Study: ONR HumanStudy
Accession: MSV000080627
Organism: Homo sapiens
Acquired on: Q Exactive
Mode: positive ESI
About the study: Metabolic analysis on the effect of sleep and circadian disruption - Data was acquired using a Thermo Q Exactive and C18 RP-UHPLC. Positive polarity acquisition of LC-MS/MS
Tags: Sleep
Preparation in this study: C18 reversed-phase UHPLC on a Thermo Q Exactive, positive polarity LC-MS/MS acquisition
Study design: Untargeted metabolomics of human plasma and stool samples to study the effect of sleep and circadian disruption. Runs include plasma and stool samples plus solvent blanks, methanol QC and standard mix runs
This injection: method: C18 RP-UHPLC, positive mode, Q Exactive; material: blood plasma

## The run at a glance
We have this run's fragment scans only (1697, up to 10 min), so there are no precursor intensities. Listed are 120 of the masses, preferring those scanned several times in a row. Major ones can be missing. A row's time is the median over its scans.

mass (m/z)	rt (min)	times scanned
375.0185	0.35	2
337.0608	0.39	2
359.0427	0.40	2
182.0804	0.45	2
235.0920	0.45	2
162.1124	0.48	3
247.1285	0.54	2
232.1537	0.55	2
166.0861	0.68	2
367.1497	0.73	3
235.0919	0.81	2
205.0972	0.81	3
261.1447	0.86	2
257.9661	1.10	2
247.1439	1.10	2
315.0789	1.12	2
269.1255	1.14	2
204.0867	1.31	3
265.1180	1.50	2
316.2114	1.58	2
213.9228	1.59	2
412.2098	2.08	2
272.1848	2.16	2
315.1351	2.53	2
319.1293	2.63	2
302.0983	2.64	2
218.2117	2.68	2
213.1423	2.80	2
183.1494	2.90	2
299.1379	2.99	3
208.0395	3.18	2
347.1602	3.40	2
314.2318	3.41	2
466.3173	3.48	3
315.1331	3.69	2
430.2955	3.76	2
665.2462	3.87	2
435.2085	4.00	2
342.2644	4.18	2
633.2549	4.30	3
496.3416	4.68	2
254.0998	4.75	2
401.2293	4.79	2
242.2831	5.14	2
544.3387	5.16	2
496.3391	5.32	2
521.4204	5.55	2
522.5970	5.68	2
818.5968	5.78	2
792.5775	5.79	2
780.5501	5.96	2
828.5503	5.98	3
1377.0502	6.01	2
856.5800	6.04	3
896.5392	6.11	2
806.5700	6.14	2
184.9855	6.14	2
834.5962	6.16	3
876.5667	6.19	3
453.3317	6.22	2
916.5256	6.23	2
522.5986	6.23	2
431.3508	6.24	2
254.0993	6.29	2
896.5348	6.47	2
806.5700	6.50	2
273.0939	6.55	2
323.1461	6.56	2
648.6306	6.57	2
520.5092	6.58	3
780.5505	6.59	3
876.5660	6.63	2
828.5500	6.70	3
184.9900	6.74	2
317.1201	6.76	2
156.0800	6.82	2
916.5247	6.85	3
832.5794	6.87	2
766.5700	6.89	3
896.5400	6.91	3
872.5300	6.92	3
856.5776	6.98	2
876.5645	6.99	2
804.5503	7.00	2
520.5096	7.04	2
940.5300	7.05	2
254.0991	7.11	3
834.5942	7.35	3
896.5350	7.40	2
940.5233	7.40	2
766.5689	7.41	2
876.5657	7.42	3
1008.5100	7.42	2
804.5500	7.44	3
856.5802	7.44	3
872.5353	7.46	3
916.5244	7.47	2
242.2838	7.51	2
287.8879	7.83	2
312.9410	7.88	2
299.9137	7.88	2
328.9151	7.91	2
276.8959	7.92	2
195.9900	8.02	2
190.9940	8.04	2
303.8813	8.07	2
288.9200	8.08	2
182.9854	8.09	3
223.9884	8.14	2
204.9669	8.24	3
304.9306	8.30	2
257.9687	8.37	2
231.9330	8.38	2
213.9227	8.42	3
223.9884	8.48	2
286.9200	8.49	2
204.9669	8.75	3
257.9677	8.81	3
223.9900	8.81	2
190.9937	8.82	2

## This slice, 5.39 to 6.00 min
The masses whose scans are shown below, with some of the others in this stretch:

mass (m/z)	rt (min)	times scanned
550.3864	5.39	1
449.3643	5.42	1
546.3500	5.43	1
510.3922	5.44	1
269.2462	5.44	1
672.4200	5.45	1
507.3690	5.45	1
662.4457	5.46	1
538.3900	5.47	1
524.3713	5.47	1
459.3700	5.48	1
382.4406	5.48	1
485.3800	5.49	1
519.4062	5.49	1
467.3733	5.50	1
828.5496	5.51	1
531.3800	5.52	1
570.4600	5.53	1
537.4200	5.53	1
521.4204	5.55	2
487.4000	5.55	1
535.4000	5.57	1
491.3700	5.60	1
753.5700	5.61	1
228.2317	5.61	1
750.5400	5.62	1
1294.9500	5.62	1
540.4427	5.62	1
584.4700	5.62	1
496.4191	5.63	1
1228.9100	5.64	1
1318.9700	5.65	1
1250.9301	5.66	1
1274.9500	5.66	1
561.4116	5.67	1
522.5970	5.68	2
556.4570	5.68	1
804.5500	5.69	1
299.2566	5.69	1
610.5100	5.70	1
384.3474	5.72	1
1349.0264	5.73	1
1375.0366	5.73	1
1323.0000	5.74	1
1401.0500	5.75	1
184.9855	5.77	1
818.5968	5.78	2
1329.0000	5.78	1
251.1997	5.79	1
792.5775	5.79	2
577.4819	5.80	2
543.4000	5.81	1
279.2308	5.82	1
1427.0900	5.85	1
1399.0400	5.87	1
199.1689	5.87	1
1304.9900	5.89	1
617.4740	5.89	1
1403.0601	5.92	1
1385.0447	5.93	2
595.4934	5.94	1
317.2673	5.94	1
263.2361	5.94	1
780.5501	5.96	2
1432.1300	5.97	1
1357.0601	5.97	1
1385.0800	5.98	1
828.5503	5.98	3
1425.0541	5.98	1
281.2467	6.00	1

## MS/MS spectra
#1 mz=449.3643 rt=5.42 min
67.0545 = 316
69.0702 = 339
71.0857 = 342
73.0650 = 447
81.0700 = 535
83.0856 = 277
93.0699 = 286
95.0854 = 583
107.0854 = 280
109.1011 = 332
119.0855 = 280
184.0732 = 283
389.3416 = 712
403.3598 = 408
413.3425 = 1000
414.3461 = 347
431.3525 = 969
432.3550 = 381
Ion formula probably C28H49O4+.
Fragment ions:
- m/z 431.3525 C28H47O3+ (loss of H2O)
- m/z 413.3425 C28H45O2+ (loss of 2 H2O)
- m/z 403.3598 C27H47O2+ (loss of CH2O2)
- m/z 389.3416 C26H45O2+ (loss of C2H4O2)
- m/z 119.0855 C9H11+
- m/z 109.1011 C8H13+
- m/z 107.0854 C8H11+
- m/z 95.0854 C7H11+
- m/z 93.0699 C7H9+
- m/z 83.0856 C6H11+
- m/z 81.0700 C6H9+
- m/z 73.0650 C4H9O+
- m/z 71.0857 C5H11+
- m/z 69.0702 C5H9+
- m/z 67.0545 C5H7+
Candidates for C28H48O4 [M+H]+, with the chance of each:
- Typhasterol, CC(C)C(C)C(O)C(O)C(C)C1CCC2C3CC(=O)C4CC(O)CCC4(C)C3CCC12C, p=0.11
- C=C(CCC(C)C1CCC2C3CC(O)C4(O)CC(O)CCC4(C)C3C(O)CC12C)C(C)C, p=0.03
- none of these, p=0.86

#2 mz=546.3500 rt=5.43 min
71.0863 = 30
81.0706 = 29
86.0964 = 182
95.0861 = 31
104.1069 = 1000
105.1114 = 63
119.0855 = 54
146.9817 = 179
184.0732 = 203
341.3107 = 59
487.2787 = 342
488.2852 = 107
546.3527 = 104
C26H54NNaO7P+; most likely C26H54NO7P as [M+Na]+. No structure assigned. Class: Glycerophospholipids. A better scan would help confirm this.
Fragment ions:
- m/z 546.3527 C26H54NNaO7P+ (precursor)
- m/z 487.2787 C23H45NaO7P+ (loss of C3H9N)
- m/z 146.9817 C2H5NaO4P+
- m/z 119.0855 C9H11+
- m/z 104.1069 C5H14NO+
- m/z 86.0964 C5H12N+

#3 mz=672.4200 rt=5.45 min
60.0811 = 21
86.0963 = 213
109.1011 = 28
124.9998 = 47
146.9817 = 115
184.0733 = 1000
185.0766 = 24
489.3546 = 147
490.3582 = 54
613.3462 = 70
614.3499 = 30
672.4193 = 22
Ion formula probably C33H64NNaO9P+. Class: Glycerophospholipids.
Fragment ions:
- m/z 672.4193 C33H64NNaO9P+ (precursor)
- m/z 613.3462 C30H55NaO9P+ (loss of C3H9N)
- m/z 146.9817 C2H5NaO4P+
- m/z 86.0963 C5H12N+

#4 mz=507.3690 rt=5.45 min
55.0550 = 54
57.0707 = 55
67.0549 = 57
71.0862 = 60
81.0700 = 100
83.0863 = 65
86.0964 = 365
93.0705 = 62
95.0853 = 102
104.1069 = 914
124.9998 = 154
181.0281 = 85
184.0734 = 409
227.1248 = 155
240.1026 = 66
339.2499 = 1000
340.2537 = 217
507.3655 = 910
Small ions: 104.1069 C5H14NO+, 95.0853 C7H11+, 93.0705 C7H9+, 86.0964 C5H12N+, 83.0863 C6H11+, 81.0700 C6H9+, 71.0862 C5H11+, 67.0549 C5H7+, 57.0707 C4H9+, 55.0550 C4H7+. Possible markers: 104.1069 (choline). Formula: undetermined. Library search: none.

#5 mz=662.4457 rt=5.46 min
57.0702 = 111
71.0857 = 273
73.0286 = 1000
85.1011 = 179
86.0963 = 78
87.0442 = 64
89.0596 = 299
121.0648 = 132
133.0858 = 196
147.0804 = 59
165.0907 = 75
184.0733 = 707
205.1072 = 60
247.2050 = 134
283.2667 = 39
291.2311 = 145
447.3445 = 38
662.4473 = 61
Small ions: 89.0596 C4H9O2+, 87.0442 C4H7O2+, 86.0963 C5H12N+, 85.1011 C6H13+, 73.0286 C3H5O2+, 71.0857 C5H11+, 57.0702 C4H9+. Possible markers: 89.0596 (polyethylene glycol unit). Formula: undetermined. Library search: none.

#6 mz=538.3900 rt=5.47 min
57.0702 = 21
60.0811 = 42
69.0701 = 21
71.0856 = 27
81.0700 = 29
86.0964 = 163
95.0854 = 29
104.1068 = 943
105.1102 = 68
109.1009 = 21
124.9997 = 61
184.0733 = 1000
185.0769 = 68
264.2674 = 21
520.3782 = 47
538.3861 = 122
A weak lead: LPC 19:0, C27H56NO7P, [M+H]+.
Fragment ions:
- m/z 538.3861 C27H57NO7P+ (precursor)
- m/z 520.3782 C27H55NO6P+ (loss of H2O)
- m/z 184.0733 C5H15NO4P+
- m/z 124.9997 C2H6O4P+
- m/z 104.1068 C5H14NO+
- m/z 86.0964 C5H12N+
- m/z 60.0811 C3H10N+

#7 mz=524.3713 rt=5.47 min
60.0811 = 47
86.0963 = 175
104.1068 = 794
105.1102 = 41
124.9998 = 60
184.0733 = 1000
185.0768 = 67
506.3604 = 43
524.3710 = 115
Elutes with scan 2, and the two masses fit one molecule, C26H54NO7P, as [M+Na]+ there and [M+H]+ here. [M+H]+ of LPC 18:0, C26H54NO7P (rule-based lipid annotation).
Fragment ions:
- m/z 524.3710 C26H55NO7P+ (precursor)
- m/z 506.3604 C26H53NO6P+ (loss of H2O)
- m/z 184.0733 C5H15NO4P+
- m/z 124.9998 C2H6O4P+
- m/z 104.1068 C5H14NO+
- m/z 86.0963 C5H12N+
- m/z 60.0811 C3H10N+

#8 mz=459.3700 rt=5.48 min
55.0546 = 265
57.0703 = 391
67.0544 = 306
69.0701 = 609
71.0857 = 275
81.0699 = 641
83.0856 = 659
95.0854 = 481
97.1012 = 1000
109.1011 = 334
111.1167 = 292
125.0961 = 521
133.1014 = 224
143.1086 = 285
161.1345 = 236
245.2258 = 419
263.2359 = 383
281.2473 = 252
Ion formula probably C26H51O6+.
Fragment ions:
- m/z 281.2473 C18H33O2+
- m/z 245.2258 C18H29+
- m/z 133.1014 C10H13+
- m/z 125.0961 C8H13O+
- m/z 111.1167 C8H15+
- m/z 109.1011 C8H13+
- m/z 97.1012 C7H13+
- m/z 95.0854 C7H11+
- m/z 83.0856 C6H11+
- m/z 81.0699 C6H9+
- m/z 71.0857 C5H11+
- m/z 69.0701 C5H9+
- m/z 67.0544 C5H7+
- m/z 57.0703 C4H9+
- m/z 55.0546 C4H7+

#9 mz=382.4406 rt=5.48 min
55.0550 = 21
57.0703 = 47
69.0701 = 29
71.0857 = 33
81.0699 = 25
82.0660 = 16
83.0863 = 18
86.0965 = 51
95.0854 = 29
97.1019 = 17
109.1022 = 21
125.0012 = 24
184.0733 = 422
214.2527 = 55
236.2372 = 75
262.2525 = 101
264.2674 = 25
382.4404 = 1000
Small ions: 95.0854 C7H11+, 86.0965 C5H12N+, 81.0699 C6H9+, 71.0857 C5H11+, 69.0701 C5H9+, 57.0703 C4H9+. Formula: undetermined. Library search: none.

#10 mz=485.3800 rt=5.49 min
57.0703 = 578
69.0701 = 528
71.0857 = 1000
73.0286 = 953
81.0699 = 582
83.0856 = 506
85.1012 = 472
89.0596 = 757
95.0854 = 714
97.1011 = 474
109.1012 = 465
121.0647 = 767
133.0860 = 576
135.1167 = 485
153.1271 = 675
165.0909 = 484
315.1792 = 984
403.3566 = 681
Ion formula probably C28H53O6+. This ion alone may not settle the call.
Fragment ions:
- m/z 403.3566 C27H47O2+
- m/z 315.1792 C16H27O6+
- m/z 165.0909 C10H13O2+
- m/z 153.1271 C10H17O+
- m/z 135.1167 C10H15+
- m/z 121.0647 C8H9O+
- m/z 109.1012 C8H13+
- m/z 97.1011 C7H13+
- m/z 95.0854 C7H11+
- m/z 85.1012 C6H13+
- m/z 83.0856 C6H11+
- m/z 81.0699 C6H9+
- m/z 73.0286 C3H5O2+
- m/z 71.0857 C5H11+
- m/z 69.0701 C5H9+
- m/z 57.0703 C4H9+

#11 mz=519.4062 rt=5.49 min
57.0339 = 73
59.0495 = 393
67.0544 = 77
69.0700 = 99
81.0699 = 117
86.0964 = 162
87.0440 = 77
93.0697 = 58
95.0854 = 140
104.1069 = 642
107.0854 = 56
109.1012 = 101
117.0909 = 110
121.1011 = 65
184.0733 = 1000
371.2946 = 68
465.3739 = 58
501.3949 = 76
Small ions: 121.1011 C9H13+, 109.1012 C8H13+, 107.0854 C8H11+, 104.1069 C5H14NO+, 95.0854 C7H11+, 93.0697 C7H9+, 87.0440 C4H7O2+, 86.0964 C5H12N+, 81.0699 C6H9+, 69.0700 C5H9+, 67.0544 C5H7+, 59.0495 C3H7O+, 57.0339 C3H5O+. Possible markers: 104.1069 (choline). Formula: undetermined. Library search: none.

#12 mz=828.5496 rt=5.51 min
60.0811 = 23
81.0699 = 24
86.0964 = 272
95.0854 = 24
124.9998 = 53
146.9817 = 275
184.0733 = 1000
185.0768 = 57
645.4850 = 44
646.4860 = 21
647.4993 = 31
Likely the lipid PC 40:9 (C48H78NO8P, [M+H]+).
Fragment ions:
- m/z 184.0733 C5H15NO4P+
- m/z 124.9998 C2H6O4P+
- m/z 86.0964 C5H12N+

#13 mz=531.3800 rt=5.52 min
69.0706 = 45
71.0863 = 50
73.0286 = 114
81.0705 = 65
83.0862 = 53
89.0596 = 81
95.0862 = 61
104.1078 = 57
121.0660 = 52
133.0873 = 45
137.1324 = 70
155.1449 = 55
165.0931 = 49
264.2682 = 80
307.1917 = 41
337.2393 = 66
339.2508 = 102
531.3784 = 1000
Small ions: 137.1324 C10H17+, 104.1078 C5H14NO+, 95.0862 C7H11+, 89.0596 C4H9O2+, 83.0862 C6H11+, 81.0705 C6H9+, 73.0286 C3H5O2+, 71.0863 C5H11+, 69.0706 C5H9+. Possible markers: 104.1078 (choline), 89.0596 (polyethylene glycol unit). Formula: undetermined. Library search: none.

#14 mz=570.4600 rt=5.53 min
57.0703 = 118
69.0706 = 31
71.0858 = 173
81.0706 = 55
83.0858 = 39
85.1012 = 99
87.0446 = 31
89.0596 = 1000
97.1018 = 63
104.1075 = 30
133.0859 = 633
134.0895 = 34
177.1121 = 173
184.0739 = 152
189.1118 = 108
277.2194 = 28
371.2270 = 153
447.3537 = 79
[M+NH4]+ of C29H60O9; a weak lead is CCCCCCCCCCCCCOCCOCCOCCOCCOCCOCCOCCOCCO or something close to it. Class: Organooxygen compounds.
Fragment ions:
- m/z 371.2270 C16H35O9+
- m/z 189.1118 C9H17O4+
- m/z 177.1121 C8H17O4+
- m/z 133.0859 C6H13O3+
- m/z 97.1018 C7H13+
- m/z 89.0596 C4H9O2+
- m/z 85.1012 C6H13+
- m/z 81.0706 C6H9+
- m/z 71.0858 C5H11+
- m/z 57.0703 C4H9+

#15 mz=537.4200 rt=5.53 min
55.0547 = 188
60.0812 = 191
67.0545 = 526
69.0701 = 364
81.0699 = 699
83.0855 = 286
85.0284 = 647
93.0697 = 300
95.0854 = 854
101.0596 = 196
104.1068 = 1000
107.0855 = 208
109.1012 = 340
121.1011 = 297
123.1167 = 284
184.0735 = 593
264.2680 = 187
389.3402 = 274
Small ions: 123.1167 C9H15+, 121.1011 C9H13+, 109.1012 C8H13+, 107.0855 C8H11+, 104.1068 C5H14NO+, 95.0854 C7H11+, 93.0697 C7H9+, 85.0284 C4H5O2+, 83.0855 C6H11+, 81.0699 C6H9+, 69.0701 C5H9+, 67.0545 C5H7+, 60.0812 C3H10N+, 55.0547 C4H7+. Possible markers: 104.1068 (choline), 85.0284 (the acylcarnitine marker). Formula: undetermined. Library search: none.

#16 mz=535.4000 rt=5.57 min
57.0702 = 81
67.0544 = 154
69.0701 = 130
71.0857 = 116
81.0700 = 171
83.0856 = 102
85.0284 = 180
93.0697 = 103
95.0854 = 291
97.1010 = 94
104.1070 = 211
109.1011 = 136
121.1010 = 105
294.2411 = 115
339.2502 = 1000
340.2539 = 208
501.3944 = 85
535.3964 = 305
Small ions: 121.1010 C9H13+, 109.1011 C8H13+, 104.1070 C5H14NO+, 97.1010 C7H13+, 95.0854 C7H11+, 93.0697 C7H9+, 85.0284 C4H5O2+, 83.0856 C6H11+, 81.0700 C6H9+, 71.0857 C5H11+, 69.0701 C5H9+, 67.0544 C5H7+, 57.0702 C4H9+. Possible markers: 104.1070 (choline). Formula: undetermined. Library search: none.

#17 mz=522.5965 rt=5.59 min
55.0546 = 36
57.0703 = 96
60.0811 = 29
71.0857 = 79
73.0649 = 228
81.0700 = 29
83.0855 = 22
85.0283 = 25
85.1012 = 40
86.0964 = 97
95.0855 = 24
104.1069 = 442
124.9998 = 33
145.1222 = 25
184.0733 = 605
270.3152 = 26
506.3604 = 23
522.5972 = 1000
Small ions: 104.1069 C5H14NO+, 86.0964 C5H12N+, 85.1012 C6H13+, 71.0857 C5H11+, 57.0703 C4H9+, 55.0546 C4H7+. Possible markers: 104.1069 (choline). Formula: undetermined. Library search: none.

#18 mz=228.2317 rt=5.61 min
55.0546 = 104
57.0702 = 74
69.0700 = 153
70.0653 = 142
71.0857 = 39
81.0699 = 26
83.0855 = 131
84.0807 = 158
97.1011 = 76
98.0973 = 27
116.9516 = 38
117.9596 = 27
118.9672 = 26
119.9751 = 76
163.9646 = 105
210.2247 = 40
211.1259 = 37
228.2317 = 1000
C14H30NO+; most likely C14H29NO as [M+H]+. No structure assigned.
Fragment ions:
- m/z 228.2317 C14H30NO+ (precursor)
- m/z 98.0973 C6H12N+
- m/z 97.1011 C7H13+
- m/z 84.0807 C5H10N+
- m/z 83.0855 C6H11+
- m/z 81.0699 C6H9+
- m/z 71.0857 C5H11+
- m/z 70.0653 C4H8N+
- m/z 69.0700 C5H9+
- m/z 57.0702 C4H9+
- m/z 55.0546 C4H7+

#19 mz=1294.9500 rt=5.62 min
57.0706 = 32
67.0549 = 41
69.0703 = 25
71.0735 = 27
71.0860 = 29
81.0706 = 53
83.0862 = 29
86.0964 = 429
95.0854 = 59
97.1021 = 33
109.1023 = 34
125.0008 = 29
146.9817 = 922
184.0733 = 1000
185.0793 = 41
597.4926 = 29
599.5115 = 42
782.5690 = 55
Small ions: 95.0854 C7H11+, 86.0964 C5H12N+, 81.0706 C6H9+. Formula: undetermined. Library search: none.

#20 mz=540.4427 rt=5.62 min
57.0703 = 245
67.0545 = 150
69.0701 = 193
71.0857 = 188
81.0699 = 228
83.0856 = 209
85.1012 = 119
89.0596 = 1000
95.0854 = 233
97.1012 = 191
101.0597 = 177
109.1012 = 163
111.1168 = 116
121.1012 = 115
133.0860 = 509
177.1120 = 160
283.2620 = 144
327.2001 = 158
Ion formula probably C28H62NO8+. A better scan would help confirm this.
Fragment ions:
- m/z 327.2001 C14H31O8+
- m/z 283.2620 C18H35O2+
- m/z 121.1012 C9H13+
- m/z 111.1168 C8H15+
- m/z 109.1012 C8H13+
- m/z 101.0597 C5H9O2+
- m/z 97.1012 C7H13+
- m/z 95.0854 C7H11+
- m/z 85.1012 C6H13+
- m/z 83.0856 C6H11+
- m/z 81.0699 C6H9+
- m/z 71.0857 C5H11+
- m/z 69.0701 C5H9+
- m/z 67.0545 C5H7+
- m/z 57.0703 C4H9+
Candidates for C28H58O8 [M+NH4]+, with the chance of each:
- CCCCCCCCCCCCCCOCCOCCOCCOCCOCCOCCOCCO, p=0.31
- none of these, p=0.69

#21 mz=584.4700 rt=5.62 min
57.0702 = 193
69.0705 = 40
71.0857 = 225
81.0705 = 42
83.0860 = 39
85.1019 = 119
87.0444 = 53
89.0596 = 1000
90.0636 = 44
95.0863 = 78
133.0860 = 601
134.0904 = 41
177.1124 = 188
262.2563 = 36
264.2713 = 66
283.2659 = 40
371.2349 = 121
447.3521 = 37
[M+NH4]+ of C30H62O9; a weak lead is CCCCCCCCCCCCCCOCCOCCOCCOCCOCCOCCOCCOCCO or something close to it. Class: Organooxygen compounds.
Fragment ions:
- m/z 177.1124 C8H17O4+
- m/z 133.0860 C6H13O3+
- m/z 95.0863 C7H11+
- m/z 89.0596 C4H9O2+
- m/z 87.0444 C4H7O2+
- m/z 85.1019 C6H13+
- m/z 81.0705 C6H9+
- m/z 71.0857 C5H11+
- m/z 69.0705 C5H9+
- m/z 57.0702 C4H9+

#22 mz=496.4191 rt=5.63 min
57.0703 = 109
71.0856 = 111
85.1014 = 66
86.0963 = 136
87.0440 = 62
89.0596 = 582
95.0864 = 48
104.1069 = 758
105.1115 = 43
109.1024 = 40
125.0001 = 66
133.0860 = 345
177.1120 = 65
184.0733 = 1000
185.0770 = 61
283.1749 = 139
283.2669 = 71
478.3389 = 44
Small ions: 104.1069 C5H14NO+, 89.0596 C4H9O2+, 87.0440 C4H7O2+, 86.0963 C5H12N+, 85.1014 C6H13+, 71.0856 C5H11+, 57.0703 C4H9+. Possible markers: 104.1069 (choline), 89.0596 (polyethylene glycol unit). Formula: undetermined. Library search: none.

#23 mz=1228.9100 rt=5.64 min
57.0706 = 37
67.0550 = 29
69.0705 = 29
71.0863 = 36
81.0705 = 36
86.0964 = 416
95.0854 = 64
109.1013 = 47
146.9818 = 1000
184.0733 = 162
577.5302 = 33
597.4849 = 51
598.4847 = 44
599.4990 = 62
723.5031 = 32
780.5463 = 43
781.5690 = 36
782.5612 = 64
Small ions: 95.0854 C7H11+, 86.0964 C5H12N+. Formula: undetermined. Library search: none.

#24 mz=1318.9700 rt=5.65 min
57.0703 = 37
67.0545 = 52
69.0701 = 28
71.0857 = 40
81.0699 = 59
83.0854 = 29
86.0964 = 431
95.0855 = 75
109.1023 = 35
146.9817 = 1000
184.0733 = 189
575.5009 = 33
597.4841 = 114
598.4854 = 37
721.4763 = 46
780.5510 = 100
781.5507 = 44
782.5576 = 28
Small ions: 95.0855 C7H11+, 86.0964 C5H12N+, 81.0699 C6H9+, 67.0545 C5H7+. Formula: undetermined. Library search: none.

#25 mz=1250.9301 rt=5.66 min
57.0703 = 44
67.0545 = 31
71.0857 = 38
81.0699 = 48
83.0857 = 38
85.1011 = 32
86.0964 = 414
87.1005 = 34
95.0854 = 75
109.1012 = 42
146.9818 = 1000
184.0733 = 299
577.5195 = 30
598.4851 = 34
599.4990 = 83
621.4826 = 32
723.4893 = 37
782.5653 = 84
Small ions: 95.0854 C7H11+, 86.0964 C5H12N+. Formula: undetermined. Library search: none.

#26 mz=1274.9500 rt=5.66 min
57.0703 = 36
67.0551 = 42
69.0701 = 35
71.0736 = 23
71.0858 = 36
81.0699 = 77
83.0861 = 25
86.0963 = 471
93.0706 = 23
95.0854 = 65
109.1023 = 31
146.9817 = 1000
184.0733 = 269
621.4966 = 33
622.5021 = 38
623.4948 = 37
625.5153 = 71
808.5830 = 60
Ion formula probably C70H132NO18+. This ion alone may not settle the call. Much of the strong signal is not assigned to this ion.

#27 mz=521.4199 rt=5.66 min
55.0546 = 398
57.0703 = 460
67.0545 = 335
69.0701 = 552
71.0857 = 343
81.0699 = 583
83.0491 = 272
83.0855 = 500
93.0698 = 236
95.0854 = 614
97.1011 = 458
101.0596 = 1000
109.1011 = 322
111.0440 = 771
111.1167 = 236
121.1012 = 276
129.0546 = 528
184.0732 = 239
Ion formula probably C32H57O5+. A better scan would help confirm this.
Fragment ions:
- m/z 129.0546 C6H9O3+
- m/z 121.1012 C9H13+
- m/z 111.1167 C8H15+
- m/z 111.0440 C6H7O2+
- m/z 109.1011 C8H13+
- m/z 101.0596 C5H9O2+
- m/z 97.1011 C7H13+
- m/z 95.0854 C7H11+
- m/z 93.0698 C7H9+
- m/z 83.0855 C6H11+
- m/z 83.0491 C5H7O+
- m/z 81.0699 C6H9+
- m/z 71.0857 C5H11+
- m/z 69.0701 C5H9+
- m/z 67.0545 C5H7+
- m/z 57.0703 C4H9+
- m/z 55.0546 C4H7+

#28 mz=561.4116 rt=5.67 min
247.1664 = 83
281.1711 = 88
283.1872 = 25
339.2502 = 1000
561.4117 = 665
Ion formula probably C32H58NaO6+.
Fragment ions:
- m/z 561.4117 C32H58NaO6+ (precursor)
- m/z 339.2502 C18H36NaO4+
- m/z 281.1711 C14H26NaO4+
- m/z 247.1664 C14H24NaO2+

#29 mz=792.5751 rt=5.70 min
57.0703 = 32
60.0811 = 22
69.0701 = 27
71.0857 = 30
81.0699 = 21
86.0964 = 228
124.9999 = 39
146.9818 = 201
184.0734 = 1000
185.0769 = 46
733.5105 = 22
Ion formula probably C42H83NO10P+.
Fragment ions:
- m/z 184.0734 C5H15NO4P+
- m/z 86.0964 C5H12N+

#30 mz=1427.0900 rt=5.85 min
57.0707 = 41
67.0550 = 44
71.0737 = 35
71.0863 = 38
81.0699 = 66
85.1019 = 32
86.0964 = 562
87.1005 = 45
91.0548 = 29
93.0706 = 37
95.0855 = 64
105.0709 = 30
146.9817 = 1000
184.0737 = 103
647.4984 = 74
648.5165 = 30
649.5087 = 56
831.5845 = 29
Small ions: 95.0855 C7H11+, 86.0964 C5H12N+, 81.0699 C6H9+. Formula: undetermined. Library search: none.

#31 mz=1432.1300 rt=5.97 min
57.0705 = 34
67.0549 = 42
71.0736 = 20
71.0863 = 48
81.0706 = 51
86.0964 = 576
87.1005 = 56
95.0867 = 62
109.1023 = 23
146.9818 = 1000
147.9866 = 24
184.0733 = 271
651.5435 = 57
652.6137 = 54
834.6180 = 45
Small ions: 86.0964 C5H12N+, 81.0706 C6H9+. Formula: undetermined. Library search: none.

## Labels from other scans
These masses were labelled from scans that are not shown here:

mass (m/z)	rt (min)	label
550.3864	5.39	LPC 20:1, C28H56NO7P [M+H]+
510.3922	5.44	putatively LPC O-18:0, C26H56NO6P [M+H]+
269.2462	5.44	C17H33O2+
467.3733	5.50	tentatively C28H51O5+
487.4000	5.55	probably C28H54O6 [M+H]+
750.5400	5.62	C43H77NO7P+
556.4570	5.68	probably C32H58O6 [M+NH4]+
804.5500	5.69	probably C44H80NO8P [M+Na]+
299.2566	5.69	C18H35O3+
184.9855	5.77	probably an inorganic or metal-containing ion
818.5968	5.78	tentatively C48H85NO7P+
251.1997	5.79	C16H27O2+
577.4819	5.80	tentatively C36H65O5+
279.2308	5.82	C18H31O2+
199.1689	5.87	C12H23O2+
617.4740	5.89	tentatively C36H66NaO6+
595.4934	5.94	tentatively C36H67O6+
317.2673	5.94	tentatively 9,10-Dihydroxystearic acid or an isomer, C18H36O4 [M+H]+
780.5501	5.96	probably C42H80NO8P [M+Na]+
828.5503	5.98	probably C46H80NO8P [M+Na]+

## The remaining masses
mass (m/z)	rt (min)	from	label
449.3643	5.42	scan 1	tentatively C28H49O4+
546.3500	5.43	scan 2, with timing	probably [M+Na]+ of the molecule that gives 524.3713 (LPC 18:0)
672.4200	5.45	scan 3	tentatively C33H64NNaO9P+
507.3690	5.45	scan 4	no label
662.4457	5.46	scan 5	no label
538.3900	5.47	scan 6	tentatively LPC 19:0, C27H56NO7P [M+H]+
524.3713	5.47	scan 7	LPC 18:0, C26H54NO7P [M+H]+
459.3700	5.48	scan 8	tentatively C26H51O6+
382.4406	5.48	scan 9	no label
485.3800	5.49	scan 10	tentatively C28H53O6+
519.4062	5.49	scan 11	no label
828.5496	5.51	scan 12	likely PC 40:9, C48H78NO8P [M+H]+
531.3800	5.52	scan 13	no label
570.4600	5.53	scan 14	tentatively CCCCCCCCCCCCCOCCOCCOCCOCCOCCOCCOCCOCCO or an isomer, C29H60O9 [M+NH4]+, usually a lab contaminant
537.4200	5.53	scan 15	no label
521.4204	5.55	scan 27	tentatively C32H57O5+
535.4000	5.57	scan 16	no label
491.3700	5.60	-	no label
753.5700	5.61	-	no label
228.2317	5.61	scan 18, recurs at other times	probably C14H29NO [M+H]+ (perhaps background, or a peak's tail)
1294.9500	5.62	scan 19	no label
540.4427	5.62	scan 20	tentatively C28H62NO8+
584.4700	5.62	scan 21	tentatively CCCCCCCCCCCCCCOCCOCCOCCOCCOCCOCCOCCOCCO or an isomer, C30H62O9 [M+NH4]+, usually a lab contaminant
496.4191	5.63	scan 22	no label
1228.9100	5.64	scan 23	no label
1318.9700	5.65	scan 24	no label
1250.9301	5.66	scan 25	no label
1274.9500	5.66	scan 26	tentatively C70H132NO18+ (the spectrum may be mixed)
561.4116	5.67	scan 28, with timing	probably [M+Na]+ of the molecule that gives 556.4570 (C32H58O6)
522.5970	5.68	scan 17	no label
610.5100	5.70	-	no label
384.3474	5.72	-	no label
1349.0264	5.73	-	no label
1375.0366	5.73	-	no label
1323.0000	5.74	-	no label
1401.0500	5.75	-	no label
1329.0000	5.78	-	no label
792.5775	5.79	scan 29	tentatively C42H83NO10P+
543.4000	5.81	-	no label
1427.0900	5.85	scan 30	no label
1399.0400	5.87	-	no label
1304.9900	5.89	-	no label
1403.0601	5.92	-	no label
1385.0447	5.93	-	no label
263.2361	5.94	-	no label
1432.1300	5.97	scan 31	no label
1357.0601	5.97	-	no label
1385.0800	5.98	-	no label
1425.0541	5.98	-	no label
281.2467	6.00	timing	probably [M+H-2H2O]+ of the molecule that gives 317.2673 (tentatively 9,10-Dihydroxystearic acid or an isomer)

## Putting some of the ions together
- At 5.47 min, 2 masses probably come from one molecule, LPC 18:0 (C26H54NO7P): 524.3713 [M+H]+ and 546.3500 [M+Na]+.
- At 5.68 min, 2 masses probably come from one molecule, C32H58O6: 556.4570 [M+NH4]+ and 561.4116 [M+Na]+.
- At 5.94 min, 2 masses probably come from one molecule, tentatively 9,10-Dihydroxystearic acid or an isomer (C18H36O4): 317.2673 [M+H]+ and 281.2467 [M+H-2H2O]+.